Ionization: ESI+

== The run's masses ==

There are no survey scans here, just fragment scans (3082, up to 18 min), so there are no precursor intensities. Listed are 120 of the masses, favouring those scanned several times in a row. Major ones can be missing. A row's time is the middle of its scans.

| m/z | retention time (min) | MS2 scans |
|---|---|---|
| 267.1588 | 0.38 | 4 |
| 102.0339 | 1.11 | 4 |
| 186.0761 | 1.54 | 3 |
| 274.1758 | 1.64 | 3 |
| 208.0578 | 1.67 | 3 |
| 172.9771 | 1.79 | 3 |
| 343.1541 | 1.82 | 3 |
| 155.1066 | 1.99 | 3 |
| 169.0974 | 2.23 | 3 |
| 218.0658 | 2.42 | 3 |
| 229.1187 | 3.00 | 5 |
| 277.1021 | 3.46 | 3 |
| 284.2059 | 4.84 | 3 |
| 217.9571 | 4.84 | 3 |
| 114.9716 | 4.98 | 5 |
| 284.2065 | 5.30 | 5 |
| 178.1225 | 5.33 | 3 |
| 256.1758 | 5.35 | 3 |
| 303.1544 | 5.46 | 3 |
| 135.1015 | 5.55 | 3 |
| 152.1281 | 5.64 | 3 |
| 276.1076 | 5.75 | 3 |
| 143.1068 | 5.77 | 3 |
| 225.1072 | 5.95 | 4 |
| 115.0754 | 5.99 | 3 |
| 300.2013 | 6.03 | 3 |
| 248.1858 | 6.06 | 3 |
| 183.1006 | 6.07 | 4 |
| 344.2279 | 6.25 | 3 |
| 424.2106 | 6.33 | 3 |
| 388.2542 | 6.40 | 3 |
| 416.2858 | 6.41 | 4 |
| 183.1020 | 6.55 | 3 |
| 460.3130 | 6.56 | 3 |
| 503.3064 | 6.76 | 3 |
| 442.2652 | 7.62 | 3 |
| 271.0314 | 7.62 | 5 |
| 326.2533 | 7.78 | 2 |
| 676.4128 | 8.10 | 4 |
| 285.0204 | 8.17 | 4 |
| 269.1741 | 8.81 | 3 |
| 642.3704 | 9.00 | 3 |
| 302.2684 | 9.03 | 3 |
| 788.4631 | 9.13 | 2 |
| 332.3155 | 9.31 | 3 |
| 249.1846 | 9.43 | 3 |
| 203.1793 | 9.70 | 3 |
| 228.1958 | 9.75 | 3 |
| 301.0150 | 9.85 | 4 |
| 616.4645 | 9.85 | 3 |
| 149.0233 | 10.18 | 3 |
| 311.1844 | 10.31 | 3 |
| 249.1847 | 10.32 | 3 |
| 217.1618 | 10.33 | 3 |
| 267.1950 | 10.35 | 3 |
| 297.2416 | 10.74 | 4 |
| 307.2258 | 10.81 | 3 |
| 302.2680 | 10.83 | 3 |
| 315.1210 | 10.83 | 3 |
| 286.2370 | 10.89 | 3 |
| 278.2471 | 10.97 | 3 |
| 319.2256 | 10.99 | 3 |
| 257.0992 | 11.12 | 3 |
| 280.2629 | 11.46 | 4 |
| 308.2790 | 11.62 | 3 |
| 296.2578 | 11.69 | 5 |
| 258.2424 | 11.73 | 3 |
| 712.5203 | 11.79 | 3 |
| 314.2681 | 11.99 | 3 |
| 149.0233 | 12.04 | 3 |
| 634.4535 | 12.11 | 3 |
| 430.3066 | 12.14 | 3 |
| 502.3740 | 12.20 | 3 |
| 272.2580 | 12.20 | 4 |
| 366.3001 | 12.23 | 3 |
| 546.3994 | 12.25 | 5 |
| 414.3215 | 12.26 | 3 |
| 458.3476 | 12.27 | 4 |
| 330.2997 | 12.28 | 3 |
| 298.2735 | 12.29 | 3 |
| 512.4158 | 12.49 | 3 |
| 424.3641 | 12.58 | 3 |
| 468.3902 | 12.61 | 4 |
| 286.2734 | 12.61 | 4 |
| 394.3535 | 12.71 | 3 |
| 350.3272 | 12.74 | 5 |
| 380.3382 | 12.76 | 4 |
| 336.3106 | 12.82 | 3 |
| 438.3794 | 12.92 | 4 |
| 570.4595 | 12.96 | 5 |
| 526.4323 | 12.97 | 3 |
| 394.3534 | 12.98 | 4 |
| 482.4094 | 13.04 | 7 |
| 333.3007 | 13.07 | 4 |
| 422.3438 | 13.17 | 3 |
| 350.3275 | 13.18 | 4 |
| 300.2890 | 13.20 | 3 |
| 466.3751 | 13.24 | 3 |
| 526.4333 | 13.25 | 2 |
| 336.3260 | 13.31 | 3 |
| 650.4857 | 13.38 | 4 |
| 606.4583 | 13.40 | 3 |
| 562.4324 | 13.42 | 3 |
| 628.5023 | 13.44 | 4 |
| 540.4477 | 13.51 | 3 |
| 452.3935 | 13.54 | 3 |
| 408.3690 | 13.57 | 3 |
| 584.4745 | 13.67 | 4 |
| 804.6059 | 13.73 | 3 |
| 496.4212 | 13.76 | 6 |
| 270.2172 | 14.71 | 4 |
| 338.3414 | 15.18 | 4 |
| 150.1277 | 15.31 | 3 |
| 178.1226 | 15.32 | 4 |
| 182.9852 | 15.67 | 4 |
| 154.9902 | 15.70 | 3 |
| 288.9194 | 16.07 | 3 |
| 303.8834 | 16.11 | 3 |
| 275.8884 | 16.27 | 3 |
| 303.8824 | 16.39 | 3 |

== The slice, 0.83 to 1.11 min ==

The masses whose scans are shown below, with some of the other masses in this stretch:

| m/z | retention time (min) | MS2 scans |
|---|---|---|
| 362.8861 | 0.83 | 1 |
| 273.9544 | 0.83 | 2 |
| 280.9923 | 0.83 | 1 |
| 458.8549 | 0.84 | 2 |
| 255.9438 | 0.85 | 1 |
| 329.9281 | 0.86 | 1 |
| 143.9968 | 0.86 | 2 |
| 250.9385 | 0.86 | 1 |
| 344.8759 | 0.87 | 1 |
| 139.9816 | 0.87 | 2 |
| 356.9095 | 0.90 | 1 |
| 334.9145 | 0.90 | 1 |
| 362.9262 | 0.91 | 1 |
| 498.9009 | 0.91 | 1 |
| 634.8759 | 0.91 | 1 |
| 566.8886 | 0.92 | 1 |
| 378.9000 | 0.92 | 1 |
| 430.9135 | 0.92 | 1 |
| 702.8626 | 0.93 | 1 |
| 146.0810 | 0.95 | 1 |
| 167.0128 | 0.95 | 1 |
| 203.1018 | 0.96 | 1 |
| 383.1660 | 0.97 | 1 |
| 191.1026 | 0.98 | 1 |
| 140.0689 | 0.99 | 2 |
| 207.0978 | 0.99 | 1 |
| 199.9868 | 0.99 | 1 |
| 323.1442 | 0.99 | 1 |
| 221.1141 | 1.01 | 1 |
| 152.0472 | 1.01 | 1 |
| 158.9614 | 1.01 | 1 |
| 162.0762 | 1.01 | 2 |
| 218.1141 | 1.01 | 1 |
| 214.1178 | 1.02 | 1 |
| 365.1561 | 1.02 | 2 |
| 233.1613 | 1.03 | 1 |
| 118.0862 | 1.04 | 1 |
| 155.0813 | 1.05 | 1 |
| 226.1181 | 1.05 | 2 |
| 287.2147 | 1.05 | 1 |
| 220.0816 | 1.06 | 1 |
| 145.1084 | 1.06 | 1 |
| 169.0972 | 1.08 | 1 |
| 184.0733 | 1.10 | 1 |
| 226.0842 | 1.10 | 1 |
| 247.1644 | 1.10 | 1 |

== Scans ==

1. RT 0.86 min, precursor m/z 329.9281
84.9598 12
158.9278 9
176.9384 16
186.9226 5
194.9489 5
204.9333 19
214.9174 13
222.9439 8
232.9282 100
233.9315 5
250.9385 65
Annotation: Likely inorganic or metal-containing ion.

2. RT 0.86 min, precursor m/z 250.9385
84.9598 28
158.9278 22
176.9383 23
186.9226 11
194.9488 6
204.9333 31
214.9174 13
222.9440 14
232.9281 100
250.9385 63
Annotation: Likely inorganic or metal-containing ion.

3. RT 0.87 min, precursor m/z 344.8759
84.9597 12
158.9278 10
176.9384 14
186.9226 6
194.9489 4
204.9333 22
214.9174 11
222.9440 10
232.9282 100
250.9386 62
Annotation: Likely inorganic or metal-containing ion.

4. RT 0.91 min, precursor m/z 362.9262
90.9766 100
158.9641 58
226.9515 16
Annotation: Likely salt cluster ion.

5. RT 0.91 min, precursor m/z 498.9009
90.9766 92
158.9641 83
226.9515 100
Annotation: Likely salt cluster ion.

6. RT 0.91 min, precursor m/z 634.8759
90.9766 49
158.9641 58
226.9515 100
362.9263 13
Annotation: Likely salt cluster ion.

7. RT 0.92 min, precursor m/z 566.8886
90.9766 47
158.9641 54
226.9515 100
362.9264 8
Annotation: Likely salt cluster ion.

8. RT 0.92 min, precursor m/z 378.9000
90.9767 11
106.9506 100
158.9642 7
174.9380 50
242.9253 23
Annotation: Likely inorganic or metal-containing ion.

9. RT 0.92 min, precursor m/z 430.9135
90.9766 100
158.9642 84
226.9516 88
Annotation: Likely salt cluster ion.

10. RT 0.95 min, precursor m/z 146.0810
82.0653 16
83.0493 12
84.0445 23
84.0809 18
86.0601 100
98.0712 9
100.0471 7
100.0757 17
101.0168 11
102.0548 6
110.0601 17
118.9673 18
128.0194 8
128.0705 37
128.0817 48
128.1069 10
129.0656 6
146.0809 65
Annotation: C6H12NO3+; most likely C6H11NO3 as [M+H]+. No structure assigned.
Fragment ions:
- 82.0653 C5H8N+ (CH2O2 + H2O lost)
- 83.0493 C5H7O+ (CH5NO2 lost)
- 84.0445 C4H6NO+ (C2H6O2 lost)
- 84.0809 C5H10N+ (CH2O3 lost)
- 86.0601 C4H8NO+ (C2H4O2 lost)
- 100.0757 C5H10NO+ (CH2O2 lost)
- 102.0548 C4H8NO2+ (C2H4O lost)
- 110.0601 C6H8NO+ (2 H2O lost)
- 128.0705 C6H10NO2+ (H2O lost)
- 146.0809 C6H12NO3+ (precursor)

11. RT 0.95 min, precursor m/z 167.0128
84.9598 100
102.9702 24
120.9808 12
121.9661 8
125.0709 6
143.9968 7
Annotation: Likely inorganic or metal-containing ion.

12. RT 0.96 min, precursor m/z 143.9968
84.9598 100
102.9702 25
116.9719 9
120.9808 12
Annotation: Likely inorganic or metal-containing ion.

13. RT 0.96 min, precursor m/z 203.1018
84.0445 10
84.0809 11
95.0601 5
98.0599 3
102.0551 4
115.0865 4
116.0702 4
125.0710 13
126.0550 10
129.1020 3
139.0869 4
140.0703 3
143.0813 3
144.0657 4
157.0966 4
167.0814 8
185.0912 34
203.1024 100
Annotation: The ion is C8H15N2O4+.
Fragment ions:
- 84.0445 C4H6NO+
- 84.0809 C5H10N+
- 95.0601 C5H7N2+
- 98.0599 C5H8NO+
- 102.0551 C4H8NO2+
- 115.0865 C5H11N2O+ (C3H4O3 lost)
- 116.0702 C5H10NO2+ (C3H5NO2 lost)
- 125.0710 C6H9N2O+ (C2H6O3 lost)
- 126.0550 C6H8NO2+ (C2H7NO2 lost)
- 129.1020 C6H13N2O+ (C2H2O3 lost)
- 139.0869 C7H11N2O+ (CH2O2 + H2O lost)
- 140.0703 C7H10NO2+ (CH5NO2 lost)
- 143.0813 C6H11N2O2+ (C2H4O2 lost)
- 144.0657 C6H10NO3+ (C2H5NO lost)
- 157.0966 C7H13N2O2+ (CH2O2 lost)
- 167.0814 C8H11N2O2+ (2 H2O lost)
- 185.0912 C8H13N2O3+ (H2O lost)
- 203.1024 C8H15N2O4+ (precursor)

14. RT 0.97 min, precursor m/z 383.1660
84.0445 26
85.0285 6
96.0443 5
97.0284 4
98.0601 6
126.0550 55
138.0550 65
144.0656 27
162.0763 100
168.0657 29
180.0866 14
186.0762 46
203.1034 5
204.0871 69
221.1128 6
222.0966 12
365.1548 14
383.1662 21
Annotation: C14H27N2O10+; most likely C14H26N2O10 as [M+H]+. No structure assigned.
Fragment ions:
- 84.0445 C4H6NO+
- 85.0285 C4H5O2+
- 96.0443 C5H6NO+
- 97.0284 C5H5O2+
- 98.0601 C5H8NO+
- 126.0550 C6H8NO2+
- 138.0550 C7H8NO2+
- 144.0656 C6H10NO3+
- 162.0763 C6H12NO4+
- 168.0657 C8H10NO3+
- 180.0866 C6H14NO5+
- 186.0762 C8H12NO4+
- 203.1034 C8H15N2O4+
- 204.0871 C8H14NO5+
- 221.1128 C8H17N2O5+
- 222.0966 C8H16NO6+
- 365.1548 C14H25N2O9+ (H2O lost)
- 383.1662 C14H27N2O10+ (precursor)

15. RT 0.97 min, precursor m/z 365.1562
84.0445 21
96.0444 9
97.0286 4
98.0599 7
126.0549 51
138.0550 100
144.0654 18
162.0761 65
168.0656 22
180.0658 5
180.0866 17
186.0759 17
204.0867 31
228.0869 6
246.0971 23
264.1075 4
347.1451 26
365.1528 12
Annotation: Elutes with scan 14, and the two masses fit one molecule, C14H26N2O10, as [M+H]+ there and [M+H-H2O]+ here. So this ion is probably C14H25N2O9+.
Fragment ions:
- 84.0445 C4H6NO+
- 96.0444 C5H6NO+
- 97.0286 C5H5O2+
- 98.0599 C5H8NO+
- 126.0549 C6H8NO2+
- 138.0550 C7H8NO2+
- 144.0654 C6H10NO3+
- 162.0761 C6H12NO4+
- 168.0656 C8H10NO3+
- 180.0658 C9H10NO3+
- 180.0866 C6H14NO5+
- 186.0759 C8H12NO4+
- 204.0867 C8H14NO5+
- 228.0869 C10H14NO5+
- 246.0971 C10H16NO6+
- 264.1075 C10H18NO7+
- 347.1451 C14H23N2O8+ (H2O lost)
- 365.1528 C14H25N2O9+ (precursor)
Structure candidates for C14H26N2O10 [M+H-H2O]+, most likely first:
- CC(=O)NC1C(OC(C(O)CO)C(O)C(N)C=O)OC(CO)C(O)C1O (7%)
- beta-glucosaminyl-(1->4)-N-acetyl-glucosamine, CC(=O)NC1C(O)OC(CO)C(OC2OC(CO)C(O)C(O)C2N)C1O (5%)
- none of these (88%)

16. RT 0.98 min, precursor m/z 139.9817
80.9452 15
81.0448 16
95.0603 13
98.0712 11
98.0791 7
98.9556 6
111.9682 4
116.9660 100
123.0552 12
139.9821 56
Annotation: Likely inorganic or metal-containing ion. This scan alone may not settle the call.

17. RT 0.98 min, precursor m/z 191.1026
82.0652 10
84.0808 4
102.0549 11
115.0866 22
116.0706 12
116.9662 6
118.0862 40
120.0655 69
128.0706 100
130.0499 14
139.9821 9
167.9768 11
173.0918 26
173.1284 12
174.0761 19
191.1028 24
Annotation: C7H15N2O4+; most likely C7H14N2O4 as [M+H]+. No structure assigned.
Fragment ions:
- 82.0652 C5H8N+
- 84.0808 C5H10N+
- 102.0549 C4H8NO2+ (C3H7NO2 lost)
- 115.0866 C5H11N2O+ (C2H4O3 lost)
- 116.0706 C5H10NO2+ (C2H5NO2 lost)
- 118.0862 C5H12NO2+ (C2H3NO2 lost)
- 120.0655 C4H10NO3+ (C3H5NO lost)
- 128.0706 C6H10NO2+ (CH5NO2 lost)
- 130.0499 C5H8NO3+ (C2H7NO lost)
- 173.0918 C7H13N2O3+ (H2O lost)
- 174.0761 C7H12NO4+ (NH3 lost)
- 191.1028 C7H15N2O4+ (precursor)
Structure candidates for C7H14N2O4 [M+H]+, most likely first:
- alanyl-threonine, CC(N)C(=O)NC(C(=O)O)C(C)O (16%)
- none of these (84%)

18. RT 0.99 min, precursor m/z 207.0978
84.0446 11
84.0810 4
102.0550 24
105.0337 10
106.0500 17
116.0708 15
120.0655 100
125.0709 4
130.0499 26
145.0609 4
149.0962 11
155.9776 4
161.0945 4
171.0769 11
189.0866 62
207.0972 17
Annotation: [M+H]+ of C7H14N2O5; a weak lead is Serinylthreonine, CC(O)C(NC(=O)C(N)CO)C(=O)O or something close to it. Class: Carboxylic acids and derivatives.
Fragment ions:
- 84.0446 C4H6NO+
- 84.0810 C5H10N+
- 102.0550 C4H8NO2+
- 106.0500 C3H8NO3+
- 116.0708 C5H10NO2+ (C2H5NO3 lost)
- 120.0655 C4H10NO3+ (C3H5NO2 lost)
- 125.0709 C6H9N2O+
- 130.0499 C5H8NO3+ (C2H7NO2 lost)
- 145.0609 C5H9N2O3+ (C2H6O2 lost)
- 171.0769 C7H11N2O3+ (2 H2O lost)
- 189.0866 C7H13N2O4+ (H2O lost)
- 207.0972 C7H15N2O5+ (precursor)

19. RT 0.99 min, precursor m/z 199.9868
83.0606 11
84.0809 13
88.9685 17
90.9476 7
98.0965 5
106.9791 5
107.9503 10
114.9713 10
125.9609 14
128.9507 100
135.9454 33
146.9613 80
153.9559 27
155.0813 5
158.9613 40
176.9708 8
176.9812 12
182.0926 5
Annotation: Likely inorganic or metal-containing ion.

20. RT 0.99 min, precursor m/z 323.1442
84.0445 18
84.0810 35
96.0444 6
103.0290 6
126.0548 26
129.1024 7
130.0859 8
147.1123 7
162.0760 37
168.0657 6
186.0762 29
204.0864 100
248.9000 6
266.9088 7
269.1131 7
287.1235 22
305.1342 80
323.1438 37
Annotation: C12H23N2O8+; most likely C12H22N2O8 as [M+H]+. No structure assigned.
Fragment ions:
- 84.0445 C4H6NO+
- 84.0810 C5H10N+
- 96.0444 C5H6NO+
- 126.0548 C6H8NO2+
- 129.1024 C6H13N2O+
- 130.0859 C6H12NO2+
- 147.1123 C6H15N2O2+
- 162.0760 C6H12NO4+
- 168.0657 C8H10NO3+
- 186.0762 C8H12NO4+
- 204.0864 C8H14NO5+
- 269.1131 C12H17N2O5+ (3 H2O lost)
- 287.1235 C12H19N2O6+ (2 H2O lost)
- 305.1342 C12H21N2O7+ (H2O lost)
- 323.1438 C12H23N2O8+ (precursor)
Structure candidates, most likely first:
- 3-O-(N-acetyl-glucosaminyl)-threonine, CC(=O)NC1C(OC(C)C(N)C(=O)O)OC(CO)C(O)C1O as [M+H]+ (15%)
- CC(=O)NC1C(OCCOOC=CN)OC(CO)C(O)C1O as [M+H]+ (12%)
- Glycan Chitobiose, NC1C(OC2C(CO)OC(O)C(N)C2O)OC(CO)C(O)C1O as [M+H-H2O]+ (3%)
- none of these (70%)

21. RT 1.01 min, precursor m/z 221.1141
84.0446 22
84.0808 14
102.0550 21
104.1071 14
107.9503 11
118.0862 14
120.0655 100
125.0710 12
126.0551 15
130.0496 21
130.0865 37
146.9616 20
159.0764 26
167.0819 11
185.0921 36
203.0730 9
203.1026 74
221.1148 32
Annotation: C8H17N2O5+; most likely C8H16N2O5 as [M+H]+. No structure assigned. Class: Carboxylic acids and derivatives.
Fragment ions:
- 84.0446 C4H6NO+
- 84.0808 C5H10N+
- 102.0550 C4H8NO2+
- 104.1071 C5H14NO+
- 118.0862 C5H12NO2+
- 120.0655 C4H10NO3+
- 125.0710 C6H9N2O+
- 126.0551 C6H8NO2+
- 130.0496 C5H8NO3+ (C3H9NO2 lost)
- 130.0865 C6H12NO2+ (C2H5NO3 lost)
- 159.0764 C6H11N2O3+ (C2H6O2 lost)
- 167.0819 C8H11N2O2+ (3 H2O lost)
- 185.0921 C8H13N2O3+ (2 H2O lost)
- 203.1026 C8H15N2O4+ (H2O lost)
- 221.1148 C8H17N2O5+ (precursor)

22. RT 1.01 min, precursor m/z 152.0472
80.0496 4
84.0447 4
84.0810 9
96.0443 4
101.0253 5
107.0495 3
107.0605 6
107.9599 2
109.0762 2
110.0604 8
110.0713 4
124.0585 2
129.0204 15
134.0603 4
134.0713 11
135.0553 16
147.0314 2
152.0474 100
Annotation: Ion formula probably C6H11KNO+. This ion alone may not settle the call.

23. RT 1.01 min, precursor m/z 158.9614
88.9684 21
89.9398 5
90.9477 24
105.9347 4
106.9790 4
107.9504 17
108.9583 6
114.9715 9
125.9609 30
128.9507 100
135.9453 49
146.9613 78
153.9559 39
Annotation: Likely salt cluster ion.

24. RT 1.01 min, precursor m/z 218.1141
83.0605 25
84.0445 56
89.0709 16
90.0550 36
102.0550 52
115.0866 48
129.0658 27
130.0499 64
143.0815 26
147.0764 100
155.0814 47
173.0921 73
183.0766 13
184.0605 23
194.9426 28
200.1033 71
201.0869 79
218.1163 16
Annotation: [M+H]+ of C8H15N3O4; a weak lead is Alanyl-l-glutamine, CC(N)C(=O)NC(CCC(N)=O)C(=O)O or something close to it. Class: Carboxylic acids and derivatives.
Fragment ions:
- 83.0605 C4H7N2+
- 84.0445 C4H6NO+
- 89.0709 C3H9N2O+
- 90.0550 C3H8NO2+
- 102.0550 C4H8NO2+
- 115.0866 C5H11N2O+
- 129.0658 C5H9N2O2+ (C3H7NO2 lost)
- 130.0499 C5H8NO3+ (C3H8N2O lost)
- 143.0815 C6H11N2O2+ (C2H5NO2 lost)
- 147.0764 C5H11N2O3+ (C3H5NO lost)
- 155.0814 C7H11N2O2+ (CH5NO2 lost)
- 173.0921 C7H13N2O3+ (CH3NO lost)
- 183.0766 C8H11N2O3+ (H2O + NH3 lost)
- 200.1033 C8H14N3O3+ (H2O lost)
- 201.0869 C8H13N2O4+ (NH3 lost)

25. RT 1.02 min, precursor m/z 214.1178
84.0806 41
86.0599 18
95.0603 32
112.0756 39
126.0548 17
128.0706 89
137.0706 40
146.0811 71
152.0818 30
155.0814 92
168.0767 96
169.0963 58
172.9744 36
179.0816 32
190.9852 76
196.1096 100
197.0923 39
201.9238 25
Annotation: Mass differences fit NH3 to 197.0923, H2O + NH3 to 179.0816, CH3NO to 169.0963, C2H6O to 168.0767. Fragments with one fitting formula: 146.0811 C6H12NO3+, 95.0603 C5H7N2+, 86.0599 C4H8NO+, 84.0806 C5H10N+.

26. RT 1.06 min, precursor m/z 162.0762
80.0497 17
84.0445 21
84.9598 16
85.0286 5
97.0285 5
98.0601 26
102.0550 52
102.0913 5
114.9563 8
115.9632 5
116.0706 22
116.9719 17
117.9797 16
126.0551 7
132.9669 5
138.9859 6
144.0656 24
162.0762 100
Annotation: The ion is C6H12NO4+.
Fragment ions:
- 80.0497 C5H6N+
- 84.0445 C4H6NO+ (C2H6O3 lost)
- 85.0286 C4H5O2+ (C2H7NO2 lost)
- 97.0285 C5H5O2+
- 98.0601 C5H8NO+ (CH2O2 + H2O lost)
- 102.0550 C4H8NO2+ (C2H4O2 lost)
- 116.0706 C5H10NO2+ (CH2O2 lost)
- 126.0551 C6H8NO2+ (2 H2O lost)
- 144.0656 C6H10NO3+ (H2O lost)
- 162.0762 C6H12NO4+ (precursor)

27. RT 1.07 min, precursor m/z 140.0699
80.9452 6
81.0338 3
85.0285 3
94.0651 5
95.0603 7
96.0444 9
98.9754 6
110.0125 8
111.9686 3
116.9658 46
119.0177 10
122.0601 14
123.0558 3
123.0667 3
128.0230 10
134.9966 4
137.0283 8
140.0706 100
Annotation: Ion formula probably C7H10NO2+.

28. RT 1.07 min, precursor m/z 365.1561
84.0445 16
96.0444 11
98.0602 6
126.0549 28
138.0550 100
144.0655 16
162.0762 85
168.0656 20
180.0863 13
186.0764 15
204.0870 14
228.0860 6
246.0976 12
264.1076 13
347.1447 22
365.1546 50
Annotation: Appears at about the same time as scan 14, and the two masses fit one molecule, C14H26N2O10, as [M+H]+ there and [M+H-H2O]+ here. The ion is then C14H25N2O9+.
Fragment ions:
- 84.0445 C4H6NO+
- 96.0444 C5H6NO+
- 98.0602 C5H8NO+
- 126.0549 C6H8NO2+
- 138.0550 C7H8NO2+
- 144.0655 C6H10NO3+
- 162.0762 C6H12NO4+
- 168.0656 C8H10NO3+
- 180.0863 C6H14NO5+
- 186.0764 C8H12NO4+
- 204.0870 C8H14NO5+
- 228.0860 C10H14NO5+
- 246.0976 C10H16NO6+
- 264.1076 C10H18NO7+
- 347.1447 C14H23N2O8+ (H2O lost)
- 365.1546 C14H25N2O9+ (precursor)
Structure candidates for C14H26N2O10 [M+H-H2O]+, most likely first:
- CC(=O)NC1C(OC(C(O)CO)C(O)C(N)C=O)OC(CO)C(O)C1O (7%)
- beta-glucosaminyl-(1->4)-N-acetyl-glucosamine, CC(=O)NC1C(O)OC(CO)C(OC2OC(CO)C(O)C(O)C2N)C1O (5%)
- none of these (88%)

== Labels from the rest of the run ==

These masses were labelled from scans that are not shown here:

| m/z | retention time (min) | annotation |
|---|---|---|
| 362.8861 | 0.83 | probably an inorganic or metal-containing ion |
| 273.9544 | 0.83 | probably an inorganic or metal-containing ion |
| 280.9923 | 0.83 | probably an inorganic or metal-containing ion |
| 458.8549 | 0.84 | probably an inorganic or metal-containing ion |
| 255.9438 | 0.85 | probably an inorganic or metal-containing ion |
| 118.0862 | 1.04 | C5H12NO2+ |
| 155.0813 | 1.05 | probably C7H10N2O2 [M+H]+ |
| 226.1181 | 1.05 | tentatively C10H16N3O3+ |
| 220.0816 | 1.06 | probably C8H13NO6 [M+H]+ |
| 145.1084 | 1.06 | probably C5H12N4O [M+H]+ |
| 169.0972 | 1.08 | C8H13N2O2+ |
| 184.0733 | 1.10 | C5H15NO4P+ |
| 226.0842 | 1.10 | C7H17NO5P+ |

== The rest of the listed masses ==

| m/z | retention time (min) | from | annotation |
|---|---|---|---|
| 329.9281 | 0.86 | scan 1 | probably an inorganic or metal-containing ion |
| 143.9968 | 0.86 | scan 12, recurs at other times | probably an inorganic or metal-containing ion (perhaps background, or a peak's tail) |
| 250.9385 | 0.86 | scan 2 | probably an inorganic or metal-containing ion |
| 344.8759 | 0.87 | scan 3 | probably an inorganic or metal-containing ion |
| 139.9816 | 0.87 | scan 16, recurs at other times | probably an inorganic or metal-containing ion (perhaps background, or a peak's tail) |
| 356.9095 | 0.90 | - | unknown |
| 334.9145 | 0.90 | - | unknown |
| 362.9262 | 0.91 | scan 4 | probably a salt cluster ion |
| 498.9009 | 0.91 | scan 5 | probably a salt cluster ion |
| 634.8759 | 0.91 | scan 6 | probably a salt cluster ion |
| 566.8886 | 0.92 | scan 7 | probably a salt cluster ion |
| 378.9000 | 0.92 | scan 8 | probably an inorganic or metal-containing ion |
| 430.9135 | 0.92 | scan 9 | probably a salt cluster ion |
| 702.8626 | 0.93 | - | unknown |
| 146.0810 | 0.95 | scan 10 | probably C6H11NO3 [M+H]+ |
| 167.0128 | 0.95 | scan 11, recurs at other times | probably an inorganic or metal-containing ion (perhaps background, or a peak's tail) |
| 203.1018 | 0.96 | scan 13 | C8H15N2O4+ |
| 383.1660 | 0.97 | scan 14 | probably C14H26N2O10 [M+H]+ |
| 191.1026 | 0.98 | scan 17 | probably C7H14N2O4 [M+H]+ |
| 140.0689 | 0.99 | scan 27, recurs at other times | tentatively C7H10NO2+ (perhaps background, or a peak's tail) |
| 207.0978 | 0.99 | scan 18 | tentatively Serinylthreonine or an isomer, C7H14N2O5 [M+H]+ |
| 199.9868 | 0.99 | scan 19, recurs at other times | probably an inorganic or metal-containing ion (perhaps background, or a peak's tail) |
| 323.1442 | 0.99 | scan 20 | probably C12H22N2O8 [M+H]+ |
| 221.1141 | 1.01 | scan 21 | probably C8H16N2O5 [M+H]+ |
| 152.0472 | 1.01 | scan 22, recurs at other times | tentatively C6H11KNO+ (perhaps background, or a peak's tail) |
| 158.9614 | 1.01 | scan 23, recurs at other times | probably a salt cluster ion (perhaps background, or a peak's tail) |
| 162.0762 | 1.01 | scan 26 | C6H12NO4+ |
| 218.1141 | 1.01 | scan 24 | tentatively Alanyl-l-glutamine or an isomer, C8H15N3O4 [M+H]+ |
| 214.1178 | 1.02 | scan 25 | unknown |
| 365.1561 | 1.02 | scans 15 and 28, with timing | probably [M+H-H2O]+ of the molecule that gives 383.1660 (C14H26N2O10) |
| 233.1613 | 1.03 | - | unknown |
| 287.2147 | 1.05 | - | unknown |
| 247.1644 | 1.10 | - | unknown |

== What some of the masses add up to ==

- At 0.97 min, 2 masses probably come from one molecule, C14H26N2O10: 383.1660 [M+H]+ and 365.1561 [M+H-H2O]+.